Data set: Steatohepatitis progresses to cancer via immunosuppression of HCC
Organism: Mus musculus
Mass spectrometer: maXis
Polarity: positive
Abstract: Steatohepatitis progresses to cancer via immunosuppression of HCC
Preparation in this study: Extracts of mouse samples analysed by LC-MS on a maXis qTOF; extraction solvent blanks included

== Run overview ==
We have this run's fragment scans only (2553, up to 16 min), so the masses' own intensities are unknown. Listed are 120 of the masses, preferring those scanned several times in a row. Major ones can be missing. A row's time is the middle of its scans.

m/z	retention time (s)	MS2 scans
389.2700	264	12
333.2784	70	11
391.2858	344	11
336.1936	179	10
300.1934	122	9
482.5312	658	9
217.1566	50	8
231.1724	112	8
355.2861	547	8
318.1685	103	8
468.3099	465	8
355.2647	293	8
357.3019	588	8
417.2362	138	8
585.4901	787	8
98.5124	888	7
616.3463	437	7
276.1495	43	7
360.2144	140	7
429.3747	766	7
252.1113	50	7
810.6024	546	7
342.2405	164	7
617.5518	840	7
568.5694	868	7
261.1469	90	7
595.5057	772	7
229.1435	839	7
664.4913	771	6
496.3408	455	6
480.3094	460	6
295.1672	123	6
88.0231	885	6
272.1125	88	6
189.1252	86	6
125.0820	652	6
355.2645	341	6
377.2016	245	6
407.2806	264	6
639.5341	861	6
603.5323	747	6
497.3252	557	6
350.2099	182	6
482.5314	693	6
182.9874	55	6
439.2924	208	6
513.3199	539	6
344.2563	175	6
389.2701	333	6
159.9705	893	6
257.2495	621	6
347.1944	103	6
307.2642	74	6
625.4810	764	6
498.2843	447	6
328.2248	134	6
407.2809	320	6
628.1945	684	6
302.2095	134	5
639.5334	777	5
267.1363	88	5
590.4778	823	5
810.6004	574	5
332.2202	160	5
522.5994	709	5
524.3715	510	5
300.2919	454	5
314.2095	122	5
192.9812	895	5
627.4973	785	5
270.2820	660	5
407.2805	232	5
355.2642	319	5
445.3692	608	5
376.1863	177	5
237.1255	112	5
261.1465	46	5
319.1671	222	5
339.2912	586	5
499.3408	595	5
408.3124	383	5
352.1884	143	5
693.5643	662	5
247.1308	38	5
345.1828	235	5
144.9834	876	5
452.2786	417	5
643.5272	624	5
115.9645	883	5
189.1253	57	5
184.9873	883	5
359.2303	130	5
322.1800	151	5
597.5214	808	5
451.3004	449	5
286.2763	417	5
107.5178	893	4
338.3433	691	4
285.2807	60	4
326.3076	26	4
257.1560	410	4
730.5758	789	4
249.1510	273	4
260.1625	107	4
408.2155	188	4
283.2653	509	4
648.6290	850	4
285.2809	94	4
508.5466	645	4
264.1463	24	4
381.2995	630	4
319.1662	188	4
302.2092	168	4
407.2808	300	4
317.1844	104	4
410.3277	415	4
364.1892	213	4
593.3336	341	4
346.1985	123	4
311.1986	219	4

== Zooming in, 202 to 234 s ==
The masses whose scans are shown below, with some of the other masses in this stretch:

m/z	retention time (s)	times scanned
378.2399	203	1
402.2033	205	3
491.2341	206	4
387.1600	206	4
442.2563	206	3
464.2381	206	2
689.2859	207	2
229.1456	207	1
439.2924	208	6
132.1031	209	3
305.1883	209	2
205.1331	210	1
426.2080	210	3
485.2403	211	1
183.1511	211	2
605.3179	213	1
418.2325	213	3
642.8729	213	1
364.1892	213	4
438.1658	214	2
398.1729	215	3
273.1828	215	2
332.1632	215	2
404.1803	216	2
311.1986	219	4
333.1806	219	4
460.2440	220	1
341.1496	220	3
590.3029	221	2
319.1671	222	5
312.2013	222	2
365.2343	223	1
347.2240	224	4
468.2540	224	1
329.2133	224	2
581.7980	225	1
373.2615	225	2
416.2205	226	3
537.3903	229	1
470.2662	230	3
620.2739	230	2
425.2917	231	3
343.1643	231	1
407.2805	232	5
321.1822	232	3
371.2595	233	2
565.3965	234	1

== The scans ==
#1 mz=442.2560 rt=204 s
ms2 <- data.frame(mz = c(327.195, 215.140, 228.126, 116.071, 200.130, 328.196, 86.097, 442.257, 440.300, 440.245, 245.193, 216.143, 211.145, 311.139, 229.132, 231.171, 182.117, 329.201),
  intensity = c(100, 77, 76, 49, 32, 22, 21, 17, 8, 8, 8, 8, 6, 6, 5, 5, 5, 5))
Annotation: [M+H]+ of C21H35N3O7; a weak lead is COC(=O)CCC(=O)NC(CC(C)C)C(=O)NC(C(=O)N1CCCC1C(=O)O)C(C)C or something close to it.
Peak assignments:
  86.097: C5H12N+
  116.071: C5H10NO2+
  182.117: C10H16NO2+
  200.130: C10H18NO3+
  211.145: C11H19N2O2+
  215.140: C10H19N2O3+
  231.171: C11H23N2O3+
  245.193: C17H25O+
  311.139: C18H19N2O3+
  442.257: precursor
Ranked candidates for C21H35N3O7 [M+H]+:
  COC(=O)CCC(=O)NC(CC(C)C)C(=O)NC(C(=O)N1CCCC1C(=O)O)C(C)C 0.11
  CC(C)CC(NC(=O)CCCC(=O)O)C(=O)NC(C(=O)N1CCCC1C(=O)O)C(C)C (in silico) 0.03
  not listed 0.86

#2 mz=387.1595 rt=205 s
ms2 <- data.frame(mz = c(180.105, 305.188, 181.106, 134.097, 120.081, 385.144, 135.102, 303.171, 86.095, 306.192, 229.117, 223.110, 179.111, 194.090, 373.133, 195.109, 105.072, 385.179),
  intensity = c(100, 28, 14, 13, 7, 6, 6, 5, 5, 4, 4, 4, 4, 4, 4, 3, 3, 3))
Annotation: Tentative composition C20H28KO5+. Another ion of the same compound would help confirm this. Some main peaks are unassigned, so the spectrum may be mixed.

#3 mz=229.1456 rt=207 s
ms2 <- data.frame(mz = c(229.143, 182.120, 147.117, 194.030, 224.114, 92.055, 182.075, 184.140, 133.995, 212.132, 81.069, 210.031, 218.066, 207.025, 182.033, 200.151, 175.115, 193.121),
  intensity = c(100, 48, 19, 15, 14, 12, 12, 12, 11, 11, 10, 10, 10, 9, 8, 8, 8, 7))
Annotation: Tentative composition C12H21O4+. A better scan would help confirm this.

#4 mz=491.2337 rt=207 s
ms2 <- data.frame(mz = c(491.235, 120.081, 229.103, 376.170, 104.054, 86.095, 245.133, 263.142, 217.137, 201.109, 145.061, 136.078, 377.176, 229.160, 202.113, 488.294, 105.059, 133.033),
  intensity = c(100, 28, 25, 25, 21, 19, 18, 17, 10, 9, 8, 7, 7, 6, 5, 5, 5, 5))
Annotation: C24H35N4O5S+; most likely C24H34N4O5S as [M+H]+. No structure assigned.
Peak assignments:
  86.095: C5H12N+
  104.054: C4H10NS+
  120.081: C8H10N+
  133.033: C5H9O2S+
  145.061: C5H9N2O3+
  491.235: precursor
Ranked candidates for C24H34N4O5S [M+H]+:
  CSCCC(N)C(=O)N1CCCC1C(=O)NC(Cc1ccccc1)C(=O)N1CCCC1C(=O)O (in silico) 0.22
  not listed 0.78

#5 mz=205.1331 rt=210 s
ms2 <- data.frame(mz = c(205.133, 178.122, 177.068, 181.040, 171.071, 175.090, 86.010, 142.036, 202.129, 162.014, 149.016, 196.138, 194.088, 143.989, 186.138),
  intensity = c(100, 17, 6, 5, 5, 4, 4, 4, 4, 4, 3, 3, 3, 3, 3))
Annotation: Tentative composition C10H18N2NaO+. A better scan would help confirm this.

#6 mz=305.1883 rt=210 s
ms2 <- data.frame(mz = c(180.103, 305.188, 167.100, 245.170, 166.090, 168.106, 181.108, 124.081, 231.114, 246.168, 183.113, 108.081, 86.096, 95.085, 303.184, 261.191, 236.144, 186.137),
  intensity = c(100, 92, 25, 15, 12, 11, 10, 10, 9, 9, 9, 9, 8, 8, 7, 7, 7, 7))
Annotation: Tentative composition C17H25N2O3+. A better scan would help confirm this.
Peak assignments:
  86.096: C5H12N+
  95.085: C7H11+
  108.081: C7H10N+
  180.103: C10H14NO2+
  183.113: C9H15N2O2+
  231.114: C13H15N2O2+

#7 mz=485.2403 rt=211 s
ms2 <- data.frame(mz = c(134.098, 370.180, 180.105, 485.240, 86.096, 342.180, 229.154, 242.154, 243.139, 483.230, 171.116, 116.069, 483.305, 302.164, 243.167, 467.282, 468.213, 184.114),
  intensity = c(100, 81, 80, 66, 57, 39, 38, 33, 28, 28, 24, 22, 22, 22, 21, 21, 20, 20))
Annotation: Tentative composition C23H34N4NaO6+. Another ion of the same compound would help confirm this.
Peak assignments:
  86.096: C5H12N+
  134.098: C9H12N+
  184.114: C13H14N+
  243.167: C10H24N2NaO3+
  370.180: C20H24N3O4+
  468.213: C23H31N3NaO6+
  485.240: precursor

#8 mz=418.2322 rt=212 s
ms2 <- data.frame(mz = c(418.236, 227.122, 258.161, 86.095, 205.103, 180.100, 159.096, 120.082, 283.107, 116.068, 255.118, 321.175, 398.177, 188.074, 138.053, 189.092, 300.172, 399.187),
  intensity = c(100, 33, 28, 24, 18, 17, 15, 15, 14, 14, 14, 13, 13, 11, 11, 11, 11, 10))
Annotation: C20H33N3NaO5+; most likely C20H33N3O5 as [M+Na]+. No structure assigned. Another ion of the same compound would help confirm this.
Peak assignments:
  86.095: C5H12N+
  120.082: C8H10N+
  138.053: C5H9NNaO2+
  189.092: C12H13O2+
  205.103: C16H13+
  418.236: precursor

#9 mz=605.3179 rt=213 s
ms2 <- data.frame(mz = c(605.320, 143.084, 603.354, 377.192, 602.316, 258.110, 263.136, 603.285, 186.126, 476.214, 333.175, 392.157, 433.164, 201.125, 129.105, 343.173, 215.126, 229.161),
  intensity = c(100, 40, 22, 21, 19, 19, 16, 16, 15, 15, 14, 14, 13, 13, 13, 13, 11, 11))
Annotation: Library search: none. Formula: undetermined. Small ions: 129.105 C6H13N2O+.

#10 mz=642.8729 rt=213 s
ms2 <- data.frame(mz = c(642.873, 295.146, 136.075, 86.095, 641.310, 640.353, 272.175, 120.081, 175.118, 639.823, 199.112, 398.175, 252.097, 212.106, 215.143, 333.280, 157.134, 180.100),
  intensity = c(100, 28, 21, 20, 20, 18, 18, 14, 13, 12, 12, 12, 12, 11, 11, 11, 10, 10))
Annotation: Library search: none. Formula: undetermined. Small ions: 86.095 C5H12N+. Possible markers: 86.095 (leucine or isoleucine immonium).

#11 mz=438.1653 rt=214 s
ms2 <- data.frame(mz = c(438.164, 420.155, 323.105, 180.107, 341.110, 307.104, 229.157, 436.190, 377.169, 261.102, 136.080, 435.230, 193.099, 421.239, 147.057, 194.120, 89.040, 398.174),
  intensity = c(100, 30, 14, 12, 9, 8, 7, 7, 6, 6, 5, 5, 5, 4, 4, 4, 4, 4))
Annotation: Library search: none. Tentative formulas, best first: C21H23F3N3O4+ 0.27. Precursor loses H2O to 420.155.

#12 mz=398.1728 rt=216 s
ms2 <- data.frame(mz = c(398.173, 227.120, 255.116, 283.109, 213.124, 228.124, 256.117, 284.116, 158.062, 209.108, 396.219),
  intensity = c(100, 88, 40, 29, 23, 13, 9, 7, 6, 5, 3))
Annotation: C21H24N3O5+; most likely C21H23N3O5 as [M+H]+. No structure assigned.
Peak assignments:
  158.062: C10H8NO+
  209.108: C14H13N2+
  213.124: C10H17N2O3+
  227.120: C14H15N2O+
  283.109: C16H15N2O3+
  398.173: precursor
Ranked candidates for C21H23N3O5 [M+H]+:
  O=C(Cc1c[nH]c2ccccc12)C(=O)N1CCCC1C(=O)N1CCCC1C(=O)O (in silico) 0.21
  not listed 0.79

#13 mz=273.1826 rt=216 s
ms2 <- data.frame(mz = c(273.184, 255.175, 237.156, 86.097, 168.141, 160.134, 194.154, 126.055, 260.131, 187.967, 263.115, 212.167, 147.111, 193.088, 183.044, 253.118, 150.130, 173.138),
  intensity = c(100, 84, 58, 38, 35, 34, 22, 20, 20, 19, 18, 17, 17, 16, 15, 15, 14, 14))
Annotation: Tentative composition C13H25N2O4+. A better scan would help confirm this.

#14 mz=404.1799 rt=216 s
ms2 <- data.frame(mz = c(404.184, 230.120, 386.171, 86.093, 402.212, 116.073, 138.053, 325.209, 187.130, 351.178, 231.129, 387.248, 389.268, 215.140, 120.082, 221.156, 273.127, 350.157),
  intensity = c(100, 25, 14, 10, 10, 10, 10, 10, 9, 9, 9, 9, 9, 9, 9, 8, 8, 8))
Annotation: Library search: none. Formula: undetermined. Precursor loses H2O to 386.171. Small ions: 116.073 C5H10NO2+.

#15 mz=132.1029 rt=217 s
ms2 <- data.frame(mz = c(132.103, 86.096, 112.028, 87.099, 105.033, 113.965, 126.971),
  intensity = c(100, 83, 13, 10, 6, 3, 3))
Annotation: [M+H]+ of C6H13NO2; a weak lead is Leucine, CC(C)CC(N)C(=O)O or something close to it. Class: Carboxylic acids and derivatives.
Peak assignments:
  86.096: C5H12N+
  132.103: precursor

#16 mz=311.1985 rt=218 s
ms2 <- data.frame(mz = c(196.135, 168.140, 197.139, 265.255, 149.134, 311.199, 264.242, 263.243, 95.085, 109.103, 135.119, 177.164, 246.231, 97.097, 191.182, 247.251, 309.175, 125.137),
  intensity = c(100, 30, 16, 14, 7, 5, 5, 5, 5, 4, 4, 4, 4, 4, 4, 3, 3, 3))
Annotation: C16H27N2O4+; most likely C16H26N2O4 as [M+H]+. No structure assigned.
Peak assignments:
  95.085: C7H11+
  149.134: C11H17+
  168.140: C10H18NO+
  196.135: C11H18NO2+
  311.199: precursor
Ranked candidates for C16H26N2O4 [M+H]+:
  CC(C)(C)CC(=O)N1CCCC1C(=O)N1CCC(C(=O)O)C1 0.13
  CCCCCC(=O)N1CCCC1C(=O)N1CCCC1C(=O)O (in silico) 0.06
  not listed 0.81

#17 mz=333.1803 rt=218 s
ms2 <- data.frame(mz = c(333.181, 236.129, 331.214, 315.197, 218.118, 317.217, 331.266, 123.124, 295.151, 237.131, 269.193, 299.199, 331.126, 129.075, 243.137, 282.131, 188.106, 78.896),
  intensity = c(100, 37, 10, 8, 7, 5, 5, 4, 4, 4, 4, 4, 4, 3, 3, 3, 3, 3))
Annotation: Appears at about the same time as scan 16, and the two masses fit one molecule, C16H26N2O4, as [M+H]+ there and [M+Na]+ here. That would make the ion C16H26N2NaO4+.

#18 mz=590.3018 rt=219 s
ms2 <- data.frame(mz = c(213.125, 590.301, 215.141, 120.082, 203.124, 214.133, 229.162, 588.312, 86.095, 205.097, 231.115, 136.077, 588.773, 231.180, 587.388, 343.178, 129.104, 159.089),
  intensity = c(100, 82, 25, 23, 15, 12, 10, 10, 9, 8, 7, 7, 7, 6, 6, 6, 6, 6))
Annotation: C29H44N5O6S+; most likely C29H43N5O6S as [M+H]+. No structure assigned. A better scan would help confirm this.
Peak assignments:
  86.095: C5H12N+
  120.082: C8H10N+
  129.104: C6H13N2O+
  136.077: C8H10NO+
  203.124: C9H19N2OS+
  205.097: C11H13N2O2+
  213.125: C10H17N2O3+
  215.141: C10H19N2O3+
  229.162: C13H25OS+
  590.301: precursor
Ranked candidates for C29H43N5O6S [M+H]+:
  CSCCC(NC(=O)C(N)C(C)C)C(=O)NC(Cc1ccccc1)C(=O)N1CCCC1C(=O)N1CCCC1C(=O)O (in silico) 0.16
  not listed 0.84

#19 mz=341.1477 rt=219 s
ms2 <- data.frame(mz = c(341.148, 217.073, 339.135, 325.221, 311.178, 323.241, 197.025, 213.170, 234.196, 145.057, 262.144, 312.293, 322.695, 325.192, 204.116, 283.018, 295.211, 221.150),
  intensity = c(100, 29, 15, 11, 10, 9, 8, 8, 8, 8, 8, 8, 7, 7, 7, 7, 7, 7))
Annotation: Tentative composition C17H22N2NaO4+. Another ion of the same compound would help confirm this.

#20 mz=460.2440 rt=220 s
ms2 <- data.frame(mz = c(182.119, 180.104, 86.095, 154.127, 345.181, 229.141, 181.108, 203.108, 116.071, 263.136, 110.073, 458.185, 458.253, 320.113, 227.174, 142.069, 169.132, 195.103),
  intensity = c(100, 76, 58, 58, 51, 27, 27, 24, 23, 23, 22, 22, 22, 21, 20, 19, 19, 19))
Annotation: Tentative composition C24H34N3O6+. A better scan would help confirm this.
Peak assignments:
  86.095: C5H12N+
  110.073: C5H8N3+
  116.071: C5H10NO2+
  180.104: C10H14NO2+
  182.119: C10H16NO2+
  195.103: C11H15O3+
  203.108: C13H15O2+
  227.174: C12H23N2O2+
  320.113: C16H18NO6+
  345.181: C19H25N2O4+

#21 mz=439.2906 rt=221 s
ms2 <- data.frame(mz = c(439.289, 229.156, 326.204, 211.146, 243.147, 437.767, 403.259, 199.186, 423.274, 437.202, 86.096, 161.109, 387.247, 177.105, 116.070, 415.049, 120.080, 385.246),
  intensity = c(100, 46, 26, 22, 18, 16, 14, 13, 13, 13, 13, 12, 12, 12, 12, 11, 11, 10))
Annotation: C22H39N4O5+; most likely C22H38N4O5 as [M+H]+. No structure assigned. Class: Polypeptides. A better scan would help confirm this.
Peak assignments:
  86.096: C5H12N+
  120.080: C8H10N+
  161.109: C10H13N2+
  177.105: C10H13N2O+
  211.146: C11H19N2O2+
  229.156: C11H21N2O3+
  243.147: C10H19N4O3+
  385.246: C18H33N4O5+
  439.289: precursor

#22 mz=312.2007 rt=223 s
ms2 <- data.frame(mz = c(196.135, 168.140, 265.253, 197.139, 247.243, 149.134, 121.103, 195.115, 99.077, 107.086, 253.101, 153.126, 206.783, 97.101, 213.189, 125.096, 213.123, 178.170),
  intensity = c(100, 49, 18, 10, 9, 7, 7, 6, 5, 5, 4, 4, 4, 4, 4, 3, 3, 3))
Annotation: Tentative composition C16H27N2O4+. The selected precursor is its M+1 isotope peak.

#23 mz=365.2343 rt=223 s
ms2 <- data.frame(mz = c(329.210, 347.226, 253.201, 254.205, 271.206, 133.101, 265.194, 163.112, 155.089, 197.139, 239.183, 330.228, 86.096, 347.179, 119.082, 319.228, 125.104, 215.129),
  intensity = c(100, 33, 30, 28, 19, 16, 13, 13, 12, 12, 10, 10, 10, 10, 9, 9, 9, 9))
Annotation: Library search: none. Formula: undetermined. Precursor loses 2 H2O to 329.210. Small ions: 86.096 C5H12N+.

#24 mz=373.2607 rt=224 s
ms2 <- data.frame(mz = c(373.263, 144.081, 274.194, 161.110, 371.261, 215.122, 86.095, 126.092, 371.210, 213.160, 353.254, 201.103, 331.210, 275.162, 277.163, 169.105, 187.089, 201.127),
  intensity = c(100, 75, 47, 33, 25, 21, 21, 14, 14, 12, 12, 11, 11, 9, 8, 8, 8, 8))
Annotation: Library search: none. Formula: undetermined. Precursor loses HF to 353.254, C3H6 to 331.210. Small ions: 86.095 C5H12N+. Possible markers: 86.095 (leucine or isoleucine immonium).

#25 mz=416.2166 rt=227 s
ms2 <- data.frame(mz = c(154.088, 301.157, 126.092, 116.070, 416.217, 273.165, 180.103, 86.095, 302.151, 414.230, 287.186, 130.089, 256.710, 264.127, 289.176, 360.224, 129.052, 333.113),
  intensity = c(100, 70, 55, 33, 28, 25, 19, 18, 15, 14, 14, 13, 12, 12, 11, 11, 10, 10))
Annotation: C22H30N3O5+; most likely C22H29N3O5 as [M+H]+. No structure assigned. A better scan would help confirm this.
Peak assignments:
  86.095: C5H12N+
  116.070: C5H10NO2+
  126.092: C7H12NO+
  154.088: C8H12NO2+
  180.103: C10H14NO2+
  273.165: C21H21+
  289.176: C13H25N2O5+
  301.157: C17H21N2O3+
  416.217: precursor

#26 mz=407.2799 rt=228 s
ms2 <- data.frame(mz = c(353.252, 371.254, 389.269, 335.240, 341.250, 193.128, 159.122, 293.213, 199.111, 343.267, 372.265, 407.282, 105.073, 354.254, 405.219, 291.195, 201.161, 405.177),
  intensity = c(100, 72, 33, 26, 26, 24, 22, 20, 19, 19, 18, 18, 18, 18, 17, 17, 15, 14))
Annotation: Tentative composition C24H39O5+.

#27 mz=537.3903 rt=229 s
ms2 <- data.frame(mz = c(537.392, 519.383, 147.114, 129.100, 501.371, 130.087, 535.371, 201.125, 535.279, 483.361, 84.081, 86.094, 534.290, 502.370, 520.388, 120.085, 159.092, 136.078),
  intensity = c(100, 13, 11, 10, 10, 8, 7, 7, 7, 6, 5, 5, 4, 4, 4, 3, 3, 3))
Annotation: Tentative composition C30H53N2O6+.
Peak assignments:
  84.081: C5H10N+
  130.087: C6H12NO2+
  136.078: C8H10NO+
  147.114: C6H15N2O2+
  159.092: C10H11N2+
  201.125: C9H17N2O3+
  483.361: C30H47N2O3+
  501.371: C30H49N2O4+
  519.383: C30H51N2O5+
  537.392: precursor
Ranked candidates for C30H52N2O6 [M+H]+:
  Lys-bMCA, CC(CCC(=O)NC(CCCCN)C(=O)O)C1CCC2C3C(O)C(O)C4CC(O)CCC4(C)C3CCC12C (in silico) 0.04
  Lys-CA, CC(CCC(=O)NC(CCCCN)C(=O)O)C1CCC2C3C(O)CC4CC(O)CCC4(C)C3CC(O)C12C 0.04
  CC(CCC(=O)NCCCCC(N)C(=O)O)C1CCC2C3C(O)C(O)C4CC(O)CCC4(C)C3CCC12C (in silico) 0.04
  not listed 0.88

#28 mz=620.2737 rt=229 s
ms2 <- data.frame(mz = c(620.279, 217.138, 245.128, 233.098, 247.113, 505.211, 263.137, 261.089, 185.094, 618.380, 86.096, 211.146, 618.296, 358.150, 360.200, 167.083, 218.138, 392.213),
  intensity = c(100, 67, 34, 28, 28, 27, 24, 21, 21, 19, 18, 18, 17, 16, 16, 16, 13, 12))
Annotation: C29H42N5O8S+; most likely C29H41N5O8S as [M+H]+. No structure assigned. Class: Polypeptides. A better scan would help confirm this.
Peak assignments:
  86.096: C5H12N+
  185.094: C8H13N2O3+
  211.146: C11H19N2O2+
  217.138: C10H21N2OS+
  245.128: C14H17N2O2+
  620.279: precursor
Ranked candidates for C29H41N5O8S [M+H]+:
  CSCCC(NC(=O)C(N)CCC(=O)O)C(=O)N1CCCC1C(=O)NC(Cc1ccccc1)C(=O)N1CCCC1C(=O)O (in silico) 0.19
  not listed 0.81

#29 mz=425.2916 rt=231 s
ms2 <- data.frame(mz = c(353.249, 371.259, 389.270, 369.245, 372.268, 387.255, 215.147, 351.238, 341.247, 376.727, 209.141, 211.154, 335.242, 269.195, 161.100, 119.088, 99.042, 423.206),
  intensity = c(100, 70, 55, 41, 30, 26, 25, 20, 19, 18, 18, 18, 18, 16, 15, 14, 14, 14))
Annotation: Tentative composition C24H41O6+.

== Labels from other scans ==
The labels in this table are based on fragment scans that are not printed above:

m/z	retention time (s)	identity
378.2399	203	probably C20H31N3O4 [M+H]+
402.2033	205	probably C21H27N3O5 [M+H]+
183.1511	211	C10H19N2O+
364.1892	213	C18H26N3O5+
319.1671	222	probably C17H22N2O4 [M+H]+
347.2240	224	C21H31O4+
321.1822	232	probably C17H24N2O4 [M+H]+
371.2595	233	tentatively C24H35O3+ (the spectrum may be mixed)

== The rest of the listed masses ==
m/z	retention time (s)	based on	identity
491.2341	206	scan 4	probably C24H34N4O5S [M+H]+
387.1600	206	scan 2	tentatively C20H28KO5+ (the spectrum may be mixed)
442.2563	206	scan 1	tentatively COC(=O)CCC(=O)NC(CC(C)C)C(=O)NC(C(=O)N1CCCC1C(=O)O)C(C)C or an isomer, C21H35N3O7 [M+H]+
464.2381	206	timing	probably [M+Na]+ of the molecule that gives 442.2563 (C21H35N3O7)
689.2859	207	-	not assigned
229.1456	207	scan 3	tentatively C12H21O4+
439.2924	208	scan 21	probably C22H38N4O5 [M+H]+
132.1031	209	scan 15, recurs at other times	tentatively Leucine or an isomer, C6H13NO2 [M+H]+ (perhaps background, or a peak's tail)
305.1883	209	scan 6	tentatively C17H25N2O3+
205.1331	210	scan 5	tentatively C10H18N2NaO+
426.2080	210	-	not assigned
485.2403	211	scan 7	tentatively C23H34N4NaO6+
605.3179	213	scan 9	not assigned
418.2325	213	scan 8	probably C20H33N3O5 [M+Na]+
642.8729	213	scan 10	not assigned
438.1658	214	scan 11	not assigned
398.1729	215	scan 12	probably C21H23N3O5 [M+H]+
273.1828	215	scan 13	tentatively C13H25N2O4+
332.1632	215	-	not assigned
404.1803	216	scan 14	not assigned
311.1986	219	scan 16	probably C16H26N2O4 [M+H]+
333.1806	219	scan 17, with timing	probably [M+Na]+ of the molecule that gives 311.1986 (C16H26N2O4)
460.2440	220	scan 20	tentatively C24H34N3O6+
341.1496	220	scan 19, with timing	probably [M+Na]+ of the molecule that gives 319.1671 (C17H22N2O4)
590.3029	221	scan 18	probably C29H43N5O6S [M+H]+
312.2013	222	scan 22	perhaps an isotope peak of C16H27N2O4+
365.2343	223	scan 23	not assigned
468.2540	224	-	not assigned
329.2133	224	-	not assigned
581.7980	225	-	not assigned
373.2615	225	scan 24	not assigned
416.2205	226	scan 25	probably C22H29N3O5 [M+H]+
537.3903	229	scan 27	tentatively C30H53N2O6+
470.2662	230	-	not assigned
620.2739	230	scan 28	probably C29H41N5O8S [M+H]+
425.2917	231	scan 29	tentatively C24H41O6+
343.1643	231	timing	probably [M+Na]+ of the molecule that gives 321.1822 (C17H24N2O4)
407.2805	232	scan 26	tentatively C24H39O5+
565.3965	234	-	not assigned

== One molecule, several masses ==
- At 206 s, 2 masses probably come from one molecule, tentatively COC(=O)CCC(=O)NC(CC(C)C)C(=O)NC(C(=O)N1CCCC1C(=O)O)C(C)C or an isomer (C21H35N3O7): 442.2563 [M+H]+ and 464.2381 [M+Na]+.
- At 219 s, 2 masses probably come from one molecule, C16H26N2O4: 311.1986 [M+H]+ and 333.1806 [M+Na]+.
- At 222 s, 2 masses probably come from one molecule, C17H22N2O4: 319.1671 [M+H]+ and 341.1496 [M+Na]+.
- At 232 s, 2 masses probably come from one molecule, C17H24N2O4: 321.1822 [M+H]+ and 343.1643 [M+Na]+.